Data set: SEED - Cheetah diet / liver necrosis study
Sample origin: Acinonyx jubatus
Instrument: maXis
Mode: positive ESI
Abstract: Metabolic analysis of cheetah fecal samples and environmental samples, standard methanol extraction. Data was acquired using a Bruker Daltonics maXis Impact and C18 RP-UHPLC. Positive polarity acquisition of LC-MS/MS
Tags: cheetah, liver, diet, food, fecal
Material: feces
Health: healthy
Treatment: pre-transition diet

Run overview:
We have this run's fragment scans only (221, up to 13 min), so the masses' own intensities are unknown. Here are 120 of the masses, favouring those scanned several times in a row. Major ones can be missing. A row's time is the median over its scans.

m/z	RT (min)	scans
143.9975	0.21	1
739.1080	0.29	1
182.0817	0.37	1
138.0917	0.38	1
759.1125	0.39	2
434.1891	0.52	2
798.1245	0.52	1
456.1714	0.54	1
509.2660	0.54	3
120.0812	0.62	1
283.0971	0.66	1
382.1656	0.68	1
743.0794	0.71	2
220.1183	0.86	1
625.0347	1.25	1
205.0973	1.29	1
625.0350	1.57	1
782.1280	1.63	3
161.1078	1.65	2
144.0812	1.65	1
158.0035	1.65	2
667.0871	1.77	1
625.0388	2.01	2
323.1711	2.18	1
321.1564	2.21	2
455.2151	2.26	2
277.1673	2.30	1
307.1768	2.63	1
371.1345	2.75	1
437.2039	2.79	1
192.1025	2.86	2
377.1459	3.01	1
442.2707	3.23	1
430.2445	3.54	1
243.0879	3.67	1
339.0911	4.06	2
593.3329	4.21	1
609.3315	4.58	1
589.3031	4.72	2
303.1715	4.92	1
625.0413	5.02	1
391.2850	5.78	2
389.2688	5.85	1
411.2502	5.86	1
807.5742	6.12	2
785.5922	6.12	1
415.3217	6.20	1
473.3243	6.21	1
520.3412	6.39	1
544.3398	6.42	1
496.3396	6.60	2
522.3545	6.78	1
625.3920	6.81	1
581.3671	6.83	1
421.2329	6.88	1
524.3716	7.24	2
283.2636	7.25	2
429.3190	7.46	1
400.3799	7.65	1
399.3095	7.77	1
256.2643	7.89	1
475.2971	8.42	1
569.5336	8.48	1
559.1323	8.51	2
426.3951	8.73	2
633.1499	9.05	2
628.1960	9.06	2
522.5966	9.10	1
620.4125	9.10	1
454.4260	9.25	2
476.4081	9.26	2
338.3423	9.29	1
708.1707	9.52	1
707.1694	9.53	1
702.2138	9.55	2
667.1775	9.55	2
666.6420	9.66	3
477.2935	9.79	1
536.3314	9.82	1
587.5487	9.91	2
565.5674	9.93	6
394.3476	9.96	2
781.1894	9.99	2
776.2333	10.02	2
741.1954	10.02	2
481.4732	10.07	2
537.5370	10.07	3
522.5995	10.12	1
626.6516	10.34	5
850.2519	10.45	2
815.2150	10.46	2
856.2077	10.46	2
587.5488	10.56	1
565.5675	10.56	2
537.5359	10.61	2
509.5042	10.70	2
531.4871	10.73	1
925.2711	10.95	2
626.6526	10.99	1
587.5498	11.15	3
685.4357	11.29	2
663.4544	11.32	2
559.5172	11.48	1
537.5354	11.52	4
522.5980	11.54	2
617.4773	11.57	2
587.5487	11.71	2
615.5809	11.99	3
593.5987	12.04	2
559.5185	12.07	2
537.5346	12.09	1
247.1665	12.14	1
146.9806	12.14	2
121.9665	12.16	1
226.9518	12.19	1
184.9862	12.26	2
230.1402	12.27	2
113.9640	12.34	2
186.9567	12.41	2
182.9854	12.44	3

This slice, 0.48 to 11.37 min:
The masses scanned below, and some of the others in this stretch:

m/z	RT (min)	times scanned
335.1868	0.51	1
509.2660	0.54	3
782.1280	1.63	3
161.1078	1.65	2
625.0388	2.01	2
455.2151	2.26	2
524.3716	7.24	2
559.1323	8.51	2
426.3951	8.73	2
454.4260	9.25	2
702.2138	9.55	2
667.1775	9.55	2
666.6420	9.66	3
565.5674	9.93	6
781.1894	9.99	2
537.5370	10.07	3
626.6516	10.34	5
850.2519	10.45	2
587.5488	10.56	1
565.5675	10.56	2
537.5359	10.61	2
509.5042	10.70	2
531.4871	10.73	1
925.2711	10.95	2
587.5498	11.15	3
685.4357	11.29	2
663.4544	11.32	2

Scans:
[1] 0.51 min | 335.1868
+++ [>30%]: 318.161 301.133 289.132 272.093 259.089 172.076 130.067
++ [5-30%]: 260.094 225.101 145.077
Mass differences fit NH3 to 318.161. No formula scored well. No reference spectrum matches.

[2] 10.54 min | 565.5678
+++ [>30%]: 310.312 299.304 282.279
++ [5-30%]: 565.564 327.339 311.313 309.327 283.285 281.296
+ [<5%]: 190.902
Likely N-[2-(hexadecanoylamino)ethyl]octadecanamide, CCCCCCCCCCCCCCCCCC(=O)NCCNC(=O)CCCCCCCCCCCCCCC or a close isomer (C36H72N2O2, [M+H]+). Confidence 0.73. Class: Fatty Acyls.
Peak assignments:
- 281.296 C18H37N2+
- 282.279 C18H36NO+
- 309.327 C20H41N2+
- 310.312 C20H40NO+
- 327.339 C20H43N2O+
- 565.564 precursor

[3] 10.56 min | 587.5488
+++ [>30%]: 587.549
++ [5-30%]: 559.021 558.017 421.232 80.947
Elutes with scan 2, and together they fit one molecule, C36H72N2O2, as [M+H]+ there and [M+Na]+ here. Without that clue: Likely inorganic or metal-containing ion. This scan alone may not settle the call. Confidence 0.76.

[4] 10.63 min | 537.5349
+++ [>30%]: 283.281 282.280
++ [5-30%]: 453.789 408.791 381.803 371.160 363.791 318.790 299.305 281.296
Tentatively N-[2-(hexadecanoylamino)ethyl]hexadecanamide, CCCCCCCCCCCCCCCC(=O)NCCNC(=O)CCCCCCCCCCCCCCC or a related isomer (C34H68N2O2, [M+H]+). Confidence 0.64. Class: Fatty Acyls.
Peak assignments:
- 281.296 C18H37N2+
- 282.280 C18H36NO+
- 299.305 C18H39N2O+

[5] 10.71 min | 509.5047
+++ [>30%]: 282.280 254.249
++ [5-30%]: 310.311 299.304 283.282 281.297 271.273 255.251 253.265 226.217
Tentatively N-[2-(tetradecanoylamino)ethyl]hexadecanamide, CCCCCCCCCCCCCCCC(=O)NCCNC(=O)CCCCCCCCCCCCC or a related isomer (C32H64N2O2, [M+H]+). Confidence 0.50. Class: Fatty Acyls.
Peak assignments:
- 226.217 C14H28NO+
- 253.265 C16H33N2+
- 254.249 C16H32NO+
- 281.297 C18H37N2+
- 282.280 C18H36NO+
- 310.311 C20H40NO+ (loss of C12H25NO)

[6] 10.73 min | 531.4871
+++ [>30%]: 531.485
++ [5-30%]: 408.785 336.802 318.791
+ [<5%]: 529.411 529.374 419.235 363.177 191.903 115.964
Comes out with scan 5, and the two masses fit one molecule, C32H64N2O2, as [M+H]+ there and [M+Na]+ here. The ion is then C32H64N2NaO2+.

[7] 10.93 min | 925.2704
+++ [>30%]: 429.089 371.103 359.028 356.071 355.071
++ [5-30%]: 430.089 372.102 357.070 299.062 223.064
Likely siloxane background ion. Confidence 0.95.

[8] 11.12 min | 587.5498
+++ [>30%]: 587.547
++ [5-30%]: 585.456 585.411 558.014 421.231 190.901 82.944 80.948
Likely inorganic or metal-containing ion. This scan alone may not settle the call. Confidence 0.78.

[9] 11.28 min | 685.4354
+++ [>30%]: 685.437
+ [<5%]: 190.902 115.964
Likely siloxane background ion. This scan alone may not settle the call. Confidence 0.93.

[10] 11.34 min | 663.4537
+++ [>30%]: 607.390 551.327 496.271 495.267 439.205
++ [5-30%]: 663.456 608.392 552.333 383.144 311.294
Tris(2,4-di-tert-butylphenyl)phosphate, C42H63O4P, [M+H]+, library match (level 2). SMILES CC(C)(C)c1ccc(OP(=O)(Oc2ccc(C(C)(C)C)cc2C(C)(C)C)Oc2ccc(C(C)(C)C)cc2C(C)(C)C)c(C(C)(C)C)c1. (Organic phosphoric acids and derivatives).
Peak assignments:
- 439.205 C26H32O4P+
- 495.267 C30H40O4P+ (loss of C12H24)
- 607.390 C38H56O4P+ (loss of C4H8)
- 663.456 precursor

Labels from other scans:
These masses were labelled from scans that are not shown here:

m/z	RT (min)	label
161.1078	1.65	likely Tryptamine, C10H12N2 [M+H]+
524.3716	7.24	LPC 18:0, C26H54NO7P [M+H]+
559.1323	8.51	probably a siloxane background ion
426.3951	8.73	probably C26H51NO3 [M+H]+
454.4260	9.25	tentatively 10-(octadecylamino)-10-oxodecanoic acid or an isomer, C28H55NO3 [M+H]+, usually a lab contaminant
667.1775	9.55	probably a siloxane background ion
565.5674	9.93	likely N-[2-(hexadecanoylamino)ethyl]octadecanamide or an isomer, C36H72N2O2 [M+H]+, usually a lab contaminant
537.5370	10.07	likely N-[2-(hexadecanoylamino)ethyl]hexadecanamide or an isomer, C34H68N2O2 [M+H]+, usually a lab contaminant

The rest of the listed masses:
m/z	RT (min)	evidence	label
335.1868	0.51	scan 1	unassigned
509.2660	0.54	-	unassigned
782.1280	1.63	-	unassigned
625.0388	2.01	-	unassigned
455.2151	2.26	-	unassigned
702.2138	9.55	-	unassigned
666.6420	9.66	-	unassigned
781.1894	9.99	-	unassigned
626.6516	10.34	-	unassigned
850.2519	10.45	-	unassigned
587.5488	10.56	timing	probably [M+Na]+ of the molecule that gives 565.5675 (likely N-[2-(hexadecanoylamino)ethyl]octadecanamide or an isomer), usually a lab contaminant
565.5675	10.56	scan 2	likely N-[2-(hexadecanoylamino)ethyl]octadecanamide or an isomer, C36H72N2O2 [M+H]+, usually a lab contaminant
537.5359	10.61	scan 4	tentatively N-[2-(hexadecanoylamino)ethyl]hexadecanamide or an isomer, C34H68N2O2 [M+H]+, usually a lab contaminant
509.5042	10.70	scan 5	tentatively N-[2-(tetradecanoylamino)ethyl]hexadecanamide or an isomer, C32H64N2O2 [M+H]+, usually a lab contaminant
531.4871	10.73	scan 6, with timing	probably [M+Na]+ of the molecule that gives 509.5042 (C32H64N2O2), usually a lab contaminant
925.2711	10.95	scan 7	probably a siloxane background ion
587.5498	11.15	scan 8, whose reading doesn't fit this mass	unassigned
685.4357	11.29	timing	probably [M+Na]+ of the molecule that gives 663.4544 (putatively Tris(2,4-di-tert-butylphenyl)phosphate), usually a lab contaminant
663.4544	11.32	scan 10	putatively Tris(2,4-di-tert-butylphenyl)phosphate, C42H63O4P [M+H]+, usually a lab contaminant

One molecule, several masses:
- At 10.56 min, 2 masses probably come from one molecule, likely N-[2-(hexadecanoylamino)ethyl]octadecanamide or an isomer (C36H72N2O2), usually a lab contaminant: 565.5675 [M+H]+ and 587.5488 [M+Na]+.
- At 10.70 min, 2 masses probably come from one molecule, tentatively N-[2-(tetradecanoylamino)ethyl]hexadecanamide or an isomer (C32H64N2O2), usually a lab contaminant: 509.5042 [M+H]+ and 531.4871 [M+Na]+.
- At 11.32 min, 2 masses probably come from one molecule, putatively Tris(2,4-di-tert-butylphenyl)phosphate (C42H63O4P), usually a lab contaminant: 663.4544 [M+H]+ and 685.4357 [M+Na]+.